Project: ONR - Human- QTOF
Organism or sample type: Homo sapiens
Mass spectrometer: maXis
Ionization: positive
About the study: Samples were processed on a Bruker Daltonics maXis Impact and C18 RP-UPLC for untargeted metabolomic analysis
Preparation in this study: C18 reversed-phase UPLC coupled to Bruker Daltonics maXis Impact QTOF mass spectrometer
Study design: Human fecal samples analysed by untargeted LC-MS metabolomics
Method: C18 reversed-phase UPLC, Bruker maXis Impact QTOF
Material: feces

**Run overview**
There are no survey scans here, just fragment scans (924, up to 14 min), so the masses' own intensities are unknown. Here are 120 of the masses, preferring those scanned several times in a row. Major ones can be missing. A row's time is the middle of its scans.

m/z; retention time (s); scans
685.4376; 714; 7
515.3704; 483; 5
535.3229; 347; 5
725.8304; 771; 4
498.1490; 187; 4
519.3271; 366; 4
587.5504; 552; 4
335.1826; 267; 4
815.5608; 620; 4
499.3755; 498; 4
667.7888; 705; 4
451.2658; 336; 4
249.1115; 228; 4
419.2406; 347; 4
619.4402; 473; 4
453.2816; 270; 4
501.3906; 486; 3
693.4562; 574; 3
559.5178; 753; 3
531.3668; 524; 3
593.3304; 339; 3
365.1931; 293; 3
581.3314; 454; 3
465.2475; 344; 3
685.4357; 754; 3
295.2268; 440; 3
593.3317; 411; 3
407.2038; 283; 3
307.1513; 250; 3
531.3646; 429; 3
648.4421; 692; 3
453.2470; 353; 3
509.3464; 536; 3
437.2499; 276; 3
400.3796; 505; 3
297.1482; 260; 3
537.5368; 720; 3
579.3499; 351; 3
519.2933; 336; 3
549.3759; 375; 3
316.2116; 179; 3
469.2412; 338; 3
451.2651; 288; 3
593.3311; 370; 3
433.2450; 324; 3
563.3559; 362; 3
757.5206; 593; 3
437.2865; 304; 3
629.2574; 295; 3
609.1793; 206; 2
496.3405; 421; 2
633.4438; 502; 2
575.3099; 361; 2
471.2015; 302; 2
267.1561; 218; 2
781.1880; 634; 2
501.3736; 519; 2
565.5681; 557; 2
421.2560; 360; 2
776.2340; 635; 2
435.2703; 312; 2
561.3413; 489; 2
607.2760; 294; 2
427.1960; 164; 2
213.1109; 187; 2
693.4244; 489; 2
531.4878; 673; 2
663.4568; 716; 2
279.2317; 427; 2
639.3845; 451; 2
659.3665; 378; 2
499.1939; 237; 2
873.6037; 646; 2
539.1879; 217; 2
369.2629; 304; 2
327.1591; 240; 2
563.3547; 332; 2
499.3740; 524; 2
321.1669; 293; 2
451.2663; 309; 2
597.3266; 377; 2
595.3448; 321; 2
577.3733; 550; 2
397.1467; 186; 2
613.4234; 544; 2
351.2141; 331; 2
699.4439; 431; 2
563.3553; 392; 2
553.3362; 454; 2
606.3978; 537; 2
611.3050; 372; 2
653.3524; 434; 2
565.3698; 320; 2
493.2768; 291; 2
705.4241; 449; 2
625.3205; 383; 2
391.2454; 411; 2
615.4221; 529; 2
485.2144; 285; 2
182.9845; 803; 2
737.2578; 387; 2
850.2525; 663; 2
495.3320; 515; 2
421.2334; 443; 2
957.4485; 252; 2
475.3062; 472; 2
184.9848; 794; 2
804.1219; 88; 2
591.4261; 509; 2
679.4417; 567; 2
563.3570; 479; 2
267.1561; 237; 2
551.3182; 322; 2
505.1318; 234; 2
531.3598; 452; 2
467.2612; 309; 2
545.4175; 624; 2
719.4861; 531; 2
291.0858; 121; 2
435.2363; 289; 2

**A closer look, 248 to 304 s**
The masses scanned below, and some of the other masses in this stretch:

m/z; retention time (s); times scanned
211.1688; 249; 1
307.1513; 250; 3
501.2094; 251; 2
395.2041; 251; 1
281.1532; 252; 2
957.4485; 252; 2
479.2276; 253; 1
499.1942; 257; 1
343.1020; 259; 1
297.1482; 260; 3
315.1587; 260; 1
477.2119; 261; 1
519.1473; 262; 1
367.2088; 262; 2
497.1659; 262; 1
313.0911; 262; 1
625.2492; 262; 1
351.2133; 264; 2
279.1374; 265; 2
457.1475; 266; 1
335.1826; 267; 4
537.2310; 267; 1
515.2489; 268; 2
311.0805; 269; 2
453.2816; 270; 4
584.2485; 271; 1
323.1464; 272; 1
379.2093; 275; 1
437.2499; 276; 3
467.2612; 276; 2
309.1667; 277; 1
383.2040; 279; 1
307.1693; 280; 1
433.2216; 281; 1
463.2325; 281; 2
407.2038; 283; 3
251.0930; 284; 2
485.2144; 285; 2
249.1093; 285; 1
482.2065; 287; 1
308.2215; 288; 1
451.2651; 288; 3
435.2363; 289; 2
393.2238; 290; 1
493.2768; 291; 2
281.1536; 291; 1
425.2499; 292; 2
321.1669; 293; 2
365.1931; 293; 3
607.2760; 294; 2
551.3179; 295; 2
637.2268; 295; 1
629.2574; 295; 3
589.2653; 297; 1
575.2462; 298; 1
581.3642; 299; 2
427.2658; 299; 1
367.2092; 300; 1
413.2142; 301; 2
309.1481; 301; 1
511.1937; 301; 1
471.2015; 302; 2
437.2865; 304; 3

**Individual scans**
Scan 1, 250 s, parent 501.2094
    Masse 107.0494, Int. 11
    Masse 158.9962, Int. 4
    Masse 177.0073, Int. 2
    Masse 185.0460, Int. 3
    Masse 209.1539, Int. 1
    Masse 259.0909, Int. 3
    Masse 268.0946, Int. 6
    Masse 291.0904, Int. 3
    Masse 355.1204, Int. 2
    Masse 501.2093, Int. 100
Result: [M+Na]+ of C25H34O9; a weak lead is OCC1OC(OC(CCc2ccc(O)cc2)CC(O)CCc2ccc(O)cc2)C(O)C(O)C1O or something close to it. Confidence 0.51.
Fragment ions:
- 501.2093 C25H34NaO9+ precursor
- 268.0946 C13H16O6+•
- 209.1539 C13H21O2+
- 185.0460 C8H9O5+
- 107.0494 C7H7O+

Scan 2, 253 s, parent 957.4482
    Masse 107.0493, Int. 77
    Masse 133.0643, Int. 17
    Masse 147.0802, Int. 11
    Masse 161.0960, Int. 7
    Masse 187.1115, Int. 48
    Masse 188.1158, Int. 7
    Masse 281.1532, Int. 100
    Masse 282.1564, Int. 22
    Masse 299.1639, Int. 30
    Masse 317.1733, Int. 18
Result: Appears at about the same time as scan 1, and together they fit one molecule, C25H34O9, as [M+Na]+ there and [2M+H]+ here. That would make the ion C50H69O18+.
Fragment ions:
- 317.1733 C19H25O4+
- 299.1639 C19H23O3+
- 281.1532 C19H21O2+
- 187.1115 C13H15O+
- 161.0960 C11H13O+
- 147.0802 C10H11O+
- 133.0643 C9H9O+
- 107.0493 C7H7O+

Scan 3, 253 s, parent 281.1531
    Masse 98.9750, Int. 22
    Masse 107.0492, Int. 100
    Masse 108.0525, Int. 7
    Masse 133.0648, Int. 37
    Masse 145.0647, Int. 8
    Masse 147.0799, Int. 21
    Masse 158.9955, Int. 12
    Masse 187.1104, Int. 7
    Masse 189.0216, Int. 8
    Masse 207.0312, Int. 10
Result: The ion is C19H21O2+. Confidence 0.99.
Fragment ions:
- 187.1104 C13H15O+
- 147.0799 C10H11O+
- 145.0647 C10H9O+
- 133.0648 C9H9O+
- 107.0492 C7H7O+
Chance of each structure:
- 4-[7-(4-hydroxyphenyl)hepta-1,6-dienyl]phenol, Oc1ccc(C=CCCCC=Cc2ccc(O)cc2)cc1 as [M+H]+ (0.07)
- 1,7-bis(4-hydroxyphenyl)-(6E)-6-hepten-3-ol, Oc1ccc(C=CCCC(O)CCc2ccc(O)cc2)cc1 as [M+H-H2O]+ (0.05)
- other (0.88)

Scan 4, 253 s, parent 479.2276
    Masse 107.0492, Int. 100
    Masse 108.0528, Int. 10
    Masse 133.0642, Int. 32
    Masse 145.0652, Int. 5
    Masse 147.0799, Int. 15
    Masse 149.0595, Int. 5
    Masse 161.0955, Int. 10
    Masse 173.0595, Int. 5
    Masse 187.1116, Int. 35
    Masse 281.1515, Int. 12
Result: Appears at about the same time as scan 1, and the two masses fit one molecule, C25H34O9, as [M+Na]+ there and [M+H]+ here. [M+H]+ of C25H34O9; a weak lead is OCC1OC(OC(CCc2ccc(O)cc2)CC(O)CCc2ccc(O)cc2)C(O)C(O)C1O or something close to it. Confidence 0.59.
Fragment ions:
- 187.1116 C13H15O+
- 173.0595 C11H9O2+
- 161.0955 C11H13O+
- 149.0595 C9H9O2+
- 147.0799 C10H11O+
- 145.0652 C10H9O+
- 133.0642 C9H9O+
- 107.0492 C7H7O+

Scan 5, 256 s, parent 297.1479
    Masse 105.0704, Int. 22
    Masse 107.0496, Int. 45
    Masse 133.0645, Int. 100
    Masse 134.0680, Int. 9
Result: The ion is C19H21O3+. Confidence 1.00.
Fragment ions:
- 133.0645 C9H9O+
- 107.0496 C7H7O+
- 105.0704 C8H9+

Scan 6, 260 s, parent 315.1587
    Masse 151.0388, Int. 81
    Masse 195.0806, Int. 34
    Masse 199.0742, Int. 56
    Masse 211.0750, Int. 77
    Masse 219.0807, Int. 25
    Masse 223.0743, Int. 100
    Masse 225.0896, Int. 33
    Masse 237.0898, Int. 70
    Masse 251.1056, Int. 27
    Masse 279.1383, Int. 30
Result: Ion C19H23O4+, likely [M+H]+ of C19H22O4; structure open. Confidence 0.86.
Fragment ions:
- 279.1383 C19H19O2+
- 251.1056 C17H15O2+
- 237.0898 C16H13O2+
- 225.0896 C15H13O2+
- 219.0807 C16H11O+
- 211.0750 C14H11O2+
- 199.0742 C13H11O2+
- 195.0806 C14H11O+
- 151.0388 C8H7O3+
Chance of each structure for C19H22O4 [M+H]+:
- Oc1ccc2cc1-c1cc(ccc1O)CCC(O)CC(O)CC2 (0.35)
- other (0.65)

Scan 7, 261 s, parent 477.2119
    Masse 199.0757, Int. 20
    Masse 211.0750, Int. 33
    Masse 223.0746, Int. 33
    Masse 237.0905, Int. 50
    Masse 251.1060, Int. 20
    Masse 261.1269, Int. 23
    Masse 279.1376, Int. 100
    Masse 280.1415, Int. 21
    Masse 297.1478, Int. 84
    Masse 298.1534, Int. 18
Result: Ion C25H33O9+, likely [M+H]+ of C25H32O9; structure open. Confidence 0.99.
Fragment ions:
- 297.1478 C19H21O3+
- 279.1376 C19H19O2+
- 261.1269 C19H17O+
- 251.1060 C17H15O2+
- 237.0905 C16H13O2+
- 223.0746 C15H11O2+
- 211.0750 C14H11O2+
- 199.0757 C13H11O2+

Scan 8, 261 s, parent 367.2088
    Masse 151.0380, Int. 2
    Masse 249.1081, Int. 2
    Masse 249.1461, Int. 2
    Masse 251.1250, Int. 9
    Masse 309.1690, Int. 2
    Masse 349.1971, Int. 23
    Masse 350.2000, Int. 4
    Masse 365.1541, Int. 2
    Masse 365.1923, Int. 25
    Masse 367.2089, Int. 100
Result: Best ion formula, uncertain: C18H32NaO6+. Confidence 0.66.
Fragment ions:
- 367.2089 C18H32NaO6+ precursor
- 349.1971 C18H30NaO5+
- 251.1250 C12H20NaO4+
- 249.1461 C13H22NaO3+
- 249.1081 C12H18NaO4+
- 151.0380 C8H7O3+
Chance of each structure for C18H32O6 [M+Na]+:
- delta14-9-PhytoF, CCC(O)C=CC(O)C1CC(O)C(CCCCCCCC(=O)O)O1 (0.06)
- delta10-13-PhytoF, CCC1OC(C(O)C=CC(O)CCCCCCCC(=O)O)CC1O (0.04)
- other (0.90)

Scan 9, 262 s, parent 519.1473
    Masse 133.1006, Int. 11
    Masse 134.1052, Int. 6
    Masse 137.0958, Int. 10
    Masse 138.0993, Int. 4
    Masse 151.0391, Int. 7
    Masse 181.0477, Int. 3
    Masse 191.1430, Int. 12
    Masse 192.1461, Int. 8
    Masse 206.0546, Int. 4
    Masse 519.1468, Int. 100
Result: Best ion formula, uncertain: C23H28NaO12+. Confidence 0.57.
Fragment ions:
- 519.1468 C23H28NaO12+ precursor
- 206.0546 C9H11NaO4+•
- 191.1430 C13H19O+
- 181.0477 C7H10NaO4+
- 151.0391 C8H7O3+
- 137.0958 C9H13O+
- 133.1006 C10H13+

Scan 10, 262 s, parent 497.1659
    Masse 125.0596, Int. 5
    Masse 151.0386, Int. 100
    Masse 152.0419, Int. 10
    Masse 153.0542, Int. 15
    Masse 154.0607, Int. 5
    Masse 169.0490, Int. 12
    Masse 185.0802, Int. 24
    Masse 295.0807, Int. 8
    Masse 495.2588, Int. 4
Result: [M+H]+ of C23H28O12; a weak lead is COc1cc(C(=O)OCC2OC(Oc3cc(OC)c(OC)c(OC)c3)C(O)C(O)C2O)ccc1O or something close to it. Confidence 0.53.
Fragment ions:
- 295.0807 C14H15O7+
- 185.0802 C9H13O4+
- 169.0490 C8H9O4+
- 153.0542 C8H9O3+
- 151.0386 C8H7O3+
- 125.0596 C7H9O2+

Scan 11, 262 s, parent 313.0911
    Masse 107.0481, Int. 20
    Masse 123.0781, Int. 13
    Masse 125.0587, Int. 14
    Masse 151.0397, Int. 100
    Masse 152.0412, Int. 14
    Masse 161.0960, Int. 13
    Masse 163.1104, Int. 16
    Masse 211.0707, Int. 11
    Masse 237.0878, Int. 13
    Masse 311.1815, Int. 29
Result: Losses from the precursor: C6H10O5 to 151.0397.

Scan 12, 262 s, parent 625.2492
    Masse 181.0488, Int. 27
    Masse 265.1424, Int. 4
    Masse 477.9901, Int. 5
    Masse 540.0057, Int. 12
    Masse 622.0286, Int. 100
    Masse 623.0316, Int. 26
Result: Best ion formula, uncertain: C30H41O14+. Much of the strong signal is not assigned to this ion.

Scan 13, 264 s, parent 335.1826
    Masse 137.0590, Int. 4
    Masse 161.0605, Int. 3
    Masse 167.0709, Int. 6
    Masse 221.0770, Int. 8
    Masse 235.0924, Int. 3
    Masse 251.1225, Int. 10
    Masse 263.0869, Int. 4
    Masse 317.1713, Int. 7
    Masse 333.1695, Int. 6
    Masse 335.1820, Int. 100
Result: Best ion formula, uncertain: C17H28NaO5+. Confidence 0.57.
Fragment ions:
- 335.1820 C17H28NaO5+ precursor
- 317.1713 C17H26NaO4+
- 235.0924 C11H16NaO4+
- 221.0770 C10H14NaO4+
- 167.0709 C9H11O3+
- 161.0605 C10H9O2+
- 137.0590 C8H9O2+

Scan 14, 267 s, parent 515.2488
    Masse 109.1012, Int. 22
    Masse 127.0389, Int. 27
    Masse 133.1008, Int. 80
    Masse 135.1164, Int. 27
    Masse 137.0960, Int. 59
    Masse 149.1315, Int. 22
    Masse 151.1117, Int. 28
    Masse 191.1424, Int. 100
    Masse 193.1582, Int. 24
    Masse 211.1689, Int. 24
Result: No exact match. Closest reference: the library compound, CC1=C(C=CC(C)OC2OC(CO)C(O)C(O)C2OC2OCC(O)(CO)C2O)C(C)(C)CC(=O)C1 ([M+H]+ 503.2487), shifted by +12.0000 (+C). Likely C25H38O11, observed as [M+H]+. The scaffold is a hypothesis.
Fragment ions:
- 191.1424 C13H19O+
- 151.1117 C10H15O+
- 149.1315 C11H17+
- 137.0960 C9H13O+
- 135.1164 C10H15+
- 133.1008 C10H13+
- 109.1012 C8H13+

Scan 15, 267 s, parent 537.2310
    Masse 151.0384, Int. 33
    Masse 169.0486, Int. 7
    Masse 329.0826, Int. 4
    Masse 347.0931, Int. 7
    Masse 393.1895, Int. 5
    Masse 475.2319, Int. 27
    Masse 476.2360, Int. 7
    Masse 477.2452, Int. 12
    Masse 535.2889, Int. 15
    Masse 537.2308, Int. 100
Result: Comes out with scan 14, and the two masses fit one molecule, C25H38O11, as [M+H]+ there and [M+Na]+ here. So this ion is probably C25H38NaO11+.
Fragment ions:
- 537.2308 C25H38NaO11+ precursor
- 475.2319 C24H36NaO8+
- 347.0931 C12H20NaO10+
- 329.0826 C12H18NaO9+
- 169.0486 C8H9O4+
- 151.0384 C8H7O3+
Chance of each structure for C25H38O11 [M+Na]+:
- CC1=CC(=O)CC(C)(C)C1C=CC(C)OC1OC(COC(=O)CC(C)(O)CC(=O)O)C(O)C(O)C1O (in silico) (0.07)
- CC1=CC(=O)CC(C)(C)C1C=CC(C)OC1OC(CO)C(O)C(OC(=O)CC(C)(O)CC(=O)O)C1O (in silico) (0.05)
- other (0.88)

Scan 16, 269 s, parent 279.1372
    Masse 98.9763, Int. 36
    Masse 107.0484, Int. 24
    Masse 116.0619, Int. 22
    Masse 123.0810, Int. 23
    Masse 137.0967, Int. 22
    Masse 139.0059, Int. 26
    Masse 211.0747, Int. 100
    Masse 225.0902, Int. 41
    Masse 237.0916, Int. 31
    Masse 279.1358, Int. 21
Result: Best ion formula, uncertain: C19H19O2+. A better scan would help confirm this. Confidence 0.88.
Fragment ions:
- 279.1358 C19H19O2+ precursor
- 237.0916 C16H13O2+
- 225.0902 C15H13O2+
- 211.0747 C14H11O2+
- 137.0967 C9H13O+
- 123.0810 C8H11O+
- 116.0619 C9H8+•
- 107.0484 C7H7O+

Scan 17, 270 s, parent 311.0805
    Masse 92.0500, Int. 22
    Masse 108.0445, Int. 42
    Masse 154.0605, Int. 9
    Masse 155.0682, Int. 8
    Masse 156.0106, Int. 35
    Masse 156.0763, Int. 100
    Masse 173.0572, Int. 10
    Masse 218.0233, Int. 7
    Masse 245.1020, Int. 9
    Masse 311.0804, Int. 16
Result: [M+H]+ of C12H14N4O4S, probably Sulfadimethoxine, COc1cc(NS(=O)(=O)c2ccc(N)cc2)nc(OC)n1. Confidence 0.79.
Fragment ions:
- 311.0804 C12H15N4O4S+ precursor
- 245.1020 C12H13N4O2+
- 218.0233 C6H8N3O4S+ (*S(=O)(=O)Nc1cc(OC)nc(OC)n1)
- 173.0572 C9H7N3O+•
- 156.0763 C6H10N3O2+ (*Nc1cc(OC)nc(OC)n1)
- 156.0106 C6H6NO2S+ (*S(=O)(=O)c1ccc(N)cc1)
- 154.0605 C6H8N3O2+ (*Nc1cc(OC)nc(OC)n1)
- 108.0445 C6H6NO+
- 92.0500 C6H6N+ (*c1ccc(N)cc1)
Chance of each structure for C12H14N4O4S [M+H]+:
- Sulfadimethoxine, COc1cc(NS(=O)(=O)c2ccc(N)cc2)nc(OC)n1 (0.79)
- sulphamoprine, COc1cc(OC)nc(NS(=O)(=O)c2ccc(N)cc2)n1 (0.09)
- Sulfadoxine, COc1ncnc(NS(=O)(=O)c2ccc(N)cc2)c1OC (0.05)
- other (0.07)

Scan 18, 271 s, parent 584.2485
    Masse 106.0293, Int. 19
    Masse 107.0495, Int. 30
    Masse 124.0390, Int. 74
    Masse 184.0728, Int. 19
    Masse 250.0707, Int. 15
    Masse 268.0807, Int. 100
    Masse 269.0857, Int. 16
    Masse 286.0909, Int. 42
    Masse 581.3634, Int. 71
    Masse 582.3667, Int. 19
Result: Ion C31H38NO10+, likely [M+H]+ of C31H37NO10; structure open. A better scan would help confirm this. Confidence 0.90.
Fragment ions:
- 286.0909 C12H16NO7+
- 268.0807 C12H14NO6+
- 250.0707 C12H12NO5+
- 124.0390 C6H6NO2+
- 107.0495 C7H7O+
- 106.0293 C6H4NO+
Chance of each structure for C31H37NO10 [M+H]+:
- O=C(OCC1OC(OC(CCc2ccc(O)cc2)CC(O)CCc2ccc(O)cc2)C(O)C(O)C1O)c1cccnc1 (in silico) (0.18)
- other (0.82)

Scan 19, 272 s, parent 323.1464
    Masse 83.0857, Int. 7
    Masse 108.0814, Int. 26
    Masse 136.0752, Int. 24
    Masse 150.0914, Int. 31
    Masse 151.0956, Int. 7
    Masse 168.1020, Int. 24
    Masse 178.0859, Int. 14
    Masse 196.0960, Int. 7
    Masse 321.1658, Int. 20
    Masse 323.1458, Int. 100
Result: Low-mass fragments fit 108.0814 C7H10N+, 83.0857 C6H11+.

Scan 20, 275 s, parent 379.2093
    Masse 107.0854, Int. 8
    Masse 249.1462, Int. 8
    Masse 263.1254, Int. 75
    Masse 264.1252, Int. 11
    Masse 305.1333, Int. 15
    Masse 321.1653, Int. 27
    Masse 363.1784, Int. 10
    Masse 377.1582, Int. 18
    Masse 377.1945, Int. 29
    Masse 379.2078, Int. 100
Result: Best ion formula, uncertain: C19H32NaO6+. Confidence 0.71.
Fragment ions:
- 379.2078 C19H32NaO6+ precursor
- 363.1784 C18H28NaO6+
- 321.1653 C16H26NaO5+
- 263.1254 C13H20NaO4+
- 249.1462 C13H22NaO3+
- 107.0854 C8H11+
Chance of each structure for C19H32O6 [M+Na]+:
- Octalactin A, CC(C)C(O)CC1OC1(C)C(=O)C(C)C1CCC(C)C(O)CC(=O)O1 (0.19)
- other (0.81)

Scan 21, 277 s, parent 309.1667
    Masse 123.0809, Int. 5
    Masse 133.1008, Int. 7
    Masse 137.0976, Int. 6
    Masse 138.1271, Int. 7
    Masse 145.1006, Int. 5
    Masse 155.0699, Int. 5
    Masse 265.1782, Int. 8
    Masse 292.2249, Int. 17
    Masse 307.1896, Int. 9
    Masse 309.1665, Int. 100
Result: Best ion formula, uncertain: C21H23O2+. What was isolated is the M+2 isotope of that ion. Confidence 0.56.

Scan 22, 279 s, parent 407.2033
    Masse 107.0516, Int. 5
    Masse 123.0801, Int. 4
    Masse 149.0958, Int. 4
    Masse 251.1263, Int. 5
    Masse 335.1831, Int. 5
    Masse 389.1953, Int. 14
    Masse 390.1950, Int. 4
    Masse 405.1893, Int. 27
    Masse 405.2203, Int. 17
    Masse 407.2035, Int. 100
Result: Best ion formula, uncertain: C20H32NaO7+. A better scan would help confirm this.

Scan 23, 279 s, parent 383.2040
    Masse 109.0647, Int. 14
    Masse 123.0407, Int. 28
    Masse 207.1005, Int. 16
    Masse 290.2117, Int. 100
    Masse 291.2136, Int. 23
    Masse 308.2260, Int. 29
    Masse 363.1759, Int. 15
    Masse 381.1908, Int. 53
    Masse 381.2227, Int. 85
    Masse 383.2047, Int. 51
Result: Best ion formula, uncertain: C18H32NaO7+. A better scan would help confirm this.

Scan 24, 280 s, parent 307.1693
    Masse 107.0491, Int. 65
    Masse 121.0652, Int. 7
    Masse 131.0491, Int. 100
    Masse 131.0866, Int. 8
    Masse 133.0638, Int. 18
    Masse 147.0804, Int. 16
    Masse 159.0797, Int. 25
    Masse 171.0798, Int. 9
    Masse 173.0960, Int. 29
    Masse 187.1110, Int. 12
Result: The ion is C21H23O2+. Confidence 0.98.
Fragment ions:
- 187.1110 C13H15O+
- 173.0960 C12H13O+
- 171.0798 C12H11O+
- 159.0797 C11H11O+
- 147.0804 C10H11O+
- 133.0638 C9H9O+
- 131.0866 C10H11+
- 131.0491 C9H7O+
- 121.0652 C8H9O+
- 107.0491 C7H7O+

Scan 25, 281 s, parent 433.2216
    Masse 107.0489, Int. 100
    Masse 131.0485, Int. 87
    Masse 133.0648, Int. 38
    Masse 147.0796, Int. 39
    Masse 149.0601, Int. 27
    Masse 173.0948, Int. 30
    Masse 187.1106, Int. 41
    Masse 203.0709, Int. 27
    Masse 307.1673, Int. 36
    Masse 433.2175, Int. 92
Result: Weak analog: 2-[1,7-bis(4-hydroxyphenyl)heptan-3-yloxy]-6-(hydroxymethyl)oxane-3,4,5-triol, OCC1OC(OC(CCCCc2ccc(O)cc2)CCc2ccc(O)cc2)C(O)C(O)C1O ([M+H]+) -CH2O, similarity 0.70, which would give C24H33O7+.

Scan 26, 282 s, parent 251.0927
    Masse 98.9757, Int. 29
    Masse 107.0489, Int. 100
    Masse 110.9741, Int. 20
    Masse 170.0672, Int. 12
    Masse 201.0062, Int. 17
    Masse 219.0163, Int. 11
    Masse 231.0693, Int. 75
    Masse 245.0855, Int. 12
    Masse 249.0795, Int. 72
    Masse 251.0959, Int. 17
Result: Ranked ion formulas (unconfirmed): C13H16ClN2O+, score 0.22.

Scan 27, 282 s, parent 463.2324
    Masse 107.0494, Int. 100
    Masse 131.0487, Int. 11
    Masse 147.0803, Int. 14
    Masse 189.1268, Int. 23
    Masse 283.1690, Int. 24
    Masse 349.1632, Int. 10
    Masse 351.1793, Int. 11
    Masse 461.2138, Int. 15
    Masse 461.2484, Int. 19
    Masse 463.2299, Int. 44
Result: [M+H]+ of C25H34O8; a weak lead is OCC1OC(OC(CCCCc2ccc(O)cc2)CCc2ccc(O)cc2)C(O)C(O)C1O or something close to it. Confidence 0.52.
Fragment ions:
- 463.2299 C25H35O8+ precursor
- 351.1793 C19H27O6+
- 349.1632 C19H25O6+
- 283.1690 C19H23O2+
- 189.1268 C13H17O+
- 147.0803 C10H11O+
- 131.0487 C9H7O+
- 107.0494 C7H7O+

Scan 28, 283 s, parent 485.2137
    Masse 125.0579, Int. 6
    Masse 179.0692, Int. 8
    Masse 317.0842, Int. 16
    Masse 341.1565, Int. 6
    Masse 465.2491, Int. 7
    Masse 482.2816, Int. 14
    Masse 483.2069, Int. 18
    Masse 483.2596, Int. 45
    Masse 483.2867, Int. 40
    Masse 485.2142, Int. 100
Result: Comes out with scan 27, and the two masses fit one molecule, C25H34O8, as [M+H]+ there and [M+Na]+ here. That would make the ion C25H34NaO8+.

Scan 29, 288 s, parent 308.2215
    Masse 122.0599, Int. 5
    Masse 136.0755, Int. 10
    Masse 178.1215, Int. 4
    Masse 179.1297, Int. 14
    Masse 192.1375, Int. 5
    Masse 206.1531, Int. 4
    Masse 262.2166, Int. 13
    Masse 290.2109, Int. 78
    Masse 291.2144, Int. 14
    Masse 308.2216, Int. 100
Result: Ion C18H30NO3+, likely [M+H]+ of C18H29NO3; structure open. Confidence 1.00.
Fragment ions:
- 308.2216 C18H30NO3+ precursor
- 290.2109 C18H28NO2+
- 262.2166 C17H28NO+
- 206.1531 C13H20NO+
- 192.1375 C12H18NO+
- 179.1297 C11H17NO+•
- 178.1215 C11H16NO+
- 136.0755 C8H10NO+
- 122.0599 C7H8NO+

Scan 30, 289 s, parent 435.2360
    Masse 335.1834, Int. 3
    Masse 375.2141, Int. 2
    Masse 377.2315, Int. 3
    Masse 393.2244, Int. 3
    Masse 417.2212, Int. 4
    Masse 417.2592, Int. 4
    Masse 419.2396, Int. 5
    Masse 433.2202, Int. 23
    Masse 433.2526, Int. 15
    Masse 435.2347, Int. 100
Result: Best ion formula, uncertain: C22H36NaO7+.

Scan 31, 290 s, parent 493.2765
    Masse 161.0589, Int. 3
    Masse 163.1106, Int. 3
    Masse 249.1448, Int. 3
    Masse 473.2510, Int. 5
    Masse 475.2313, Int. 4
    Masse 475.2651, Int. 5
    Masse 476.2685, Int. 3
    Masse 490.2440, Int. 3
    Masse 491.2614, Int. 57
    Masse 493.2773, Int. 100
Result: Not annotated.

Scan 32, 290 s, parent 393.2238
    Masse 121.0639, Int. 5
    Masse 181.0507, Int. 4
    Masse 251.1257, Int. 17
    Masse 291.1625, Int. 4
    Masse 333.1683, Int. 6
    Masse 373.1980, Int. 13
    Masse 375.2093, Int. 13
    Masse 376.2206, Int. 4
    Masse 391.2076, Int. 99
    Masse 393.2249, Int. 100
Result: Best ion formula, uncertain: C20H34NaO6+.

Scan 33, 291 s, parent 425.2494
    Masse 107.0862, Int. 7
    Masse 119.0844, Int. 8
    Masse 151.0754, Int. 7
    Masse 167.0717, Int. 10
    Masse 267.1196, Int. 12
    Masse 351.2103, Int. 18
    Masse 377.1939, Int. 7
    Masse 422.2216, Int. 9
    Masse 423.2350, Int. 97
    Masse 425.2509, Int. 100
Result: Low-mass fragments fit 107.0862 C8H11+. Ranked ion formulas (unconfirmed): C18H37N2O9+, score 0.37.

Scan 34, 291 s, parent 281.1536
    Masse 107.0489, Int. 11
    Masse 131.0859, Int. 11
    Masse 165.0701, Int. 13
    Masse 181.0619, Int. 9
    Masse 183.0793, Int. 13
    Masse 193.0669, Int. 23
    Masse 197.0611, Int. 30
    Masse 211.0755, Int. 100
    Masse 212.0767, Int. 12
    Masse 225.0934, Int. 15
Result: Ion C19H21O2+, likely [M+H]+ of C19H20O2; structure open. Confidence 0.73.
Fragment ions:
- 211.0755 C14H11O2+
- 197.0611 C13H9O2+
- 183.0793 C13H11O+
- 165.0701 C13H9+
- 131.0859 C10H11+
- 107.0489 C7H7O+

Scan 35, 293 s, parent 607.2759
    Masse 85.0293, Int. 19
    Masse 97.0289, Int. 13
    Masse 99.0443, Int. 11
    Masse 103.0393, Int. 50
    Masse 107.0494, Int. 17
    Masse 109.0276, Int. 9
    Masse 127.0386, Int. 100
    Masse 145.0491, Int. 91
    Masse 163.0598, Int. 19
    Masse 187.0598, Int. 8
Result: Ion C31H43O12+, likely [M+H]+ of C31H42O12; structure open. Confidence 0.89.
Fragment ions:
- 187.0598 C8H11O5+
- 163.0598 C6H11O5+
- 145.0491 C6H9O4+
- 127.0386 C6H7O3+
- 109.0276 C6H5O2+
- 107.0494 C7H7O+
- 103.0393 C4H7O3+
- 99.0443 C5H7O2+
- 97.0289 C5H5O2+
- 85.0293 C4H5O2+
Chance of each structure for C31H42O12 [M+H]+:
- CC(O)(CC(=O)O)CC(=O)OCC1OC(OC(CCCCc2ccc(O)cc2)CCc2ccc(O)cc2)C(O)C(O)C1O (in silico) (0.13)
- other (0.87)

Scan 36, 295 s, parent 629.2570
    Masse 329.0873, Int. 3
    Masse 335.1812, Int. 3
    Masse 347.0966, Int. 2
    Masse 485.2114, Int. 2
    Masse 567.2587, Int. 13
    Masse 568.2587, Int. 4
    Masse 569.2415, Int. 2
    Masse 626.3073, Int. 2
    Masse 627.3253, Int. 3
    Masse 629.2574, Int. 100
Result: Elutes with scan 35, and the two masses fit one molecule, C31H42O12, as [M+H]+ there and [M+Na]+ here. So this ion is probably C31H42NaO12+.
Fragment ions:
- 629.2574 C31H42NaO12+ precursor
- 569.2415 C31H37O10+
- 567.2587 C30H40NaO9+
- 485.2114 C25H34NaO8+
- 329.0873 C14H17O9+

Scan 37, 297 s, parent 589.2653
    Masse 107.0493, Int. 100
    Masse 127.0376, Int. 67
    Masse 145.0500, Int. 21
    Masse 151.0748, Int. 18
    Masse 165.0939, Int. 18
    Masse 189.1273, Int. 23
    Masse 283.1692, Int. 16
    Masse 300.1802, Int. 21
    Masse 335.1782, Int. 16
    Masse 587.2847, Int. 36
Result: Best ion formula, uncertain: C31H41O11+.

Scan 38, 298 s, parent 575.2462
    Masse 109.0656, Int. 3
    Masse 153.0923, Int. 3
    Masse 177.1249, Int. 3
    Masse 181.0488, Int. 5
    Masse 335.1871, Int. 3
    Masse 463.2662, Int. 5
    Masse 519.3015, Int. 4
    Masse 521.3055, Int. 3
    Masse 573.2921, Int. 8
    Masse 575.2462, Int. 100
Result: Best ion formula, uncertain: C28H40NaO11+. Confidence 0.58.
Fragment ions:
- 575.2462 C28H40NaO11+ precursor
- 335.1871 C19H27O5+
- 181.0488 C9H9O4+
- 177.1249 C10H18NaO+
- 153.0923 C9H13O2+
- 109.0656 C7H9O+

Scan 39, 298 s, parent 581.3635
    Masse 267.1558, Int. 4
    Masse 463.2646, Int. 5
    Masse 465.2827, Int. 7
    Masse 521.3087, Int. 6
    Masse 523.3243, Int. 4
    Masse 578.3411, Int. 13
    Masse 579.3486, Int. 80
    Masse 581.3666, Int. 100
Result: Ranked ion formulas (unconfirmed): C27H53N2O11+, score 0.14.

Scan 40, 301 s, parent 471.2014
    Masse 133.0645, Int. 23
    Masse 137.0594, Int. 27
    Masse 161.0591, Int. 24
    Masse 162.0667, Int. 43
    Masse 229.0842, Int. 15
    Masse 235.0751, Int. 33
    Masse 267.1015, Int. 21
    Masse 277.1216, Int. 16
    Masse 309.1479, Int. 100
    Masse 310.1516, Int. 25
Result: Best ion formula, uncertain: C26H31O8+. Confidence 0.75.
Fragment ions:
- 309.1479 C20H21O3+
- 277.1216 C19H17O2+
- 267.1015 C17H15O3+
- 235.0751 C16H11O2+
- 229.0842 C14H13O3+
- 162.0667 C10H10O2+•
- 161.0591 C10H9O2+
- 137.0594 C8H9O2+
- 133.0645 C9H9O+

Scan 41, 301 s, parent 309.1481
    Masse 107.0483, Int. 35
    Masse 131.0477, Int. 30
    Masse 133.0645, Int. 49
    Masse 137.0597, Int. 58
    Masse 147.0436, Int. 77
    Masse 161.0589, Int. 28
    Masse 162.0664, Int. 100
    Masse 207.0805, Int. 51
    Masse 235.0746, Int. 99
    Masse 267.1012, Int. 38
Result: Best ion formula, uncertain: C20H21O3+. Confidence 0.81.
Fragment ions:
- 267.1012 C17H15O3+
- 235.0746 C16H11O2+
- 207.0805 C15H11O+
- 162.0664 C10H10O2+•
- 161.0589 C10H9O2+
- 147.0436 C9H7O2+
- 137.0597 C8H9O2+
- 133.0645 C9H9O+
- 107.0483 C7H7O+

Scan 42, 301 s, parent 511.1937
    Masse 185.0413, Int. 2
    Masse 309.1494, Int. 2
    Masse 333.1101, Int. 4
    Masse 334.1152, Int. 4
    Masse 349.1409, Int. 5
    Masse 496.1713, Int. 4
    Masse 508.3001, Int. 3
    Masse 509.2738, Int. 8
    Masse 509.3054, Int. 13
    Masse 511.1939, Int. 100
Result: Best ion formula, uncertain: C26H32NaO9+.

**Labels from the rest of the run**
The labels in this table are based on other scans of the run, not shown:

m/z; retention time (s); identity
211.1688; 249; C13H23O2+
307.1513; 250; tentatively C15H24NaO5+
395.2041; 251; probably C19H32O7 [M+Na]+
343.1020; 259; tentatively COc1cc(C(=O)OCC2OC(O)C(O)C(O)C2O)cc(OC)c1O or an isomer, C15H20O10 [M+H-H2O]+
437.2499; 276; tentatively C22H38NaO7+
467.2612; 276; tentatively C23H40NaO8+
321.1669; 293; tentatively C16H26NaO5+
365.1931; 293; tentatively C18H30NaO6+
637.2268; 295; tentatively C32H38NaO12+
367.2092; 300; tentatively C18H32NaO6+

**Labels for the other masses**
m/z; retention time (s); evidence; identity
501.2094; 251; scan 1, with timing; probably [M+Na]+ of the molecule that gives 479.2276 (C25H34O9)
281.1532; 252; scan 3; C19H21O2+
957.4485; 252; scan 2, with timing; probably [2M+H]+ of the molecule that gives 479.2276 (C25H34O9)
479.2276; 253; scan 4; tentatively OCC1OC(OC(CCc2ccc(O)cc2)CC(O)CCc2ccc(O)cc2)C(O)C(O)C1O or an isomer, C25H34O9 [M+H]+
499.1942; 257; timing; probably [M+Na]+ of the molecule that gives 477.2119 (C25H32O9)
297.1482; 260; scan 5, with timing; probably [M+H-H2O]+ of the molecule that gives 315.1587 (C19H22O4)
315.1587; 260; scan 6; probably C19H22O4 [M+H]+
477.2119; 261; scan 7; probably C25H32O9 [M+H]+
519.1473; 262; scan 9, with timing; probably [M+Na]+ of the molecule that gives 497.1659 (C23H28O12)
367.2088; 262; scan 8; tentatively C18H32NaO6+
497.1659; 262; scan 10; tentatively COc1cc(C(=O)OCC2OC(Oc3cc(OC)c(OC)c(OC)c3)C(O)C(O)C2O)ccc1O or an isomer, C23H28O12 [M+H]+
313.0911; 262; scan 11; no label
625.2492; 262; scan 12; tentatively C30H41O14+ (the spectrum may be mixed)
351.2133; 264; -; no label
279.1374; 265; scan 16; tentatively C19H19O2+
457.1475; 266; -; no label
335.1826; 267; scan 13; tentatively C17H28NaO5+
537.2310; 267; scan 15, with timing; probably [M+Na]+ of the molecule that gives 515.2489 (C25H38O11)
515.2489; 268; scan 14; probably C25H38O11 [M+H]+
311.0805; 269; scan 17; likely Sulfadimethoxine, C12H14N4O4S [M+H]+, often an added standard
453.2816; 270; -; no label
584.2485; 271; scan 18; probably C31H37NO10 [M+H]+
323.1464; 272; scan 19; no label
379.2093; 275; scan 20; tentatively C19H32NaO6+
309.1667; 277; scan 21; perhaps an isotope peak of C21H23O2+
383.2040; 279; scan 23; tentatively C18H32NaO7+
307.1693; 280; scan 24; C21H23O2+
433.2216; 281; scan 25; no label
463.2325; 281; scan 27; tentatively OCC1OC(OC(CCCCc2ccc(O)cc2)CCc2ccc(O)cc2)C(O)C(O)C1O or an isomer, C25H34O8 [M+H]+
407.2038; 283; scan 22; tentatively C20H32NaO7+
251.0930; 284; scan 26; no label
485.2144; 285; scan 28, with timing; probably [M+Na]+ of the molecule that gives 463.2325 (C25H34O8)
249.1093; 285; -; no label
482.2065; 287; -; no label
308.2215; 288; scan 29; probably C18H29NO3 [M+H]+
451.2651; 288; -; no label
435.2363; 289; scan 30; tentatively C22H36NaO7+
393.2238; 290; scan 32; tentatively C20H34NaO6+
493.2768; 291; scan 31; no label
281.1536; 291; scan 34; probably C19H20O2 [M+H]+
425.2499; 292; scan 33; no label
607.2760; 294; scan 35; probably C31H42O12 [M+H]+
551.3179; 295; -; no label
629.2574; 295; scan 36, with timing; probably [M+Na]+ of the molecule that gives 607.2760 (C31H42O12)
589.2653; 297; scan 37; tentatively C31H41O11+
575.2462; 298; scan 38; tentatively C28H40NaO11+
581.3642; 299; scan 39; no label
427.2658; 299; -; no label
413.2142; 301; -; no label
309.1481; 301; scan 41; tentatively C20H21O3+
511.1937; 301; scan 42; tentatively C26H32NaO9+
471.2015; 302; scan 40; tentatively C26H31O8+
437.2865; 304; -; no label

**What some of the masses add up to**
- At 253 s, 3 masses probably come from one molecule, tentatively OCC1OC(OC(CCc2ccc(O)cc2)CC(O)CCc2ccc(O)cc2)C(O)C(O)C1O or an isomer (C25H34O9): 479.2276 [M+H]+, 501.2094 [M+Na]+ and 957.4485 [2M+H]+.
- At 260 s, 2 masses probably come from one molecule, C19H22O4: 315.1587 [M+H]+ and 297.1482 [M+H-H2O]+.
- At 261 s, 2 masses probably come from one molecule, C25H32O9: 477.2119 [M+H]+ and 499.1942 [M+Na]+.
- At 262 s, 2 masses probably come from one molecule, tentatively COc1cc(C(=O)OCC2OC(Oc3cc(OC)c(OC)c(OC)c3)C(O)C(O)C2O)ccc1O or an isomer (C23H28O12): 497.1659 [M+H]+ and 519.1473 [M+Na]+.
- At 268 s, 2 masses probably come from one molecule, C25H38O11: 515.2489 [M+H]+ and 537.2310 [M+Na]+.
- At 281 s, 2 masses probably come from one molecule, tentatively OCC1OC(OC(CCCCc2ccc(O)cc2)CCc2ccc(O)cc2)C(O)C(O)C1O or an isomer (C25H34O8): 463.2325 [M+H]+ and 485.2144 [M+Na]+.
- At 294 s, 2 masses probably come from one molecule, C31H42O12: 607.2760 [M+H]+ and 629.2574 [M+Na]+.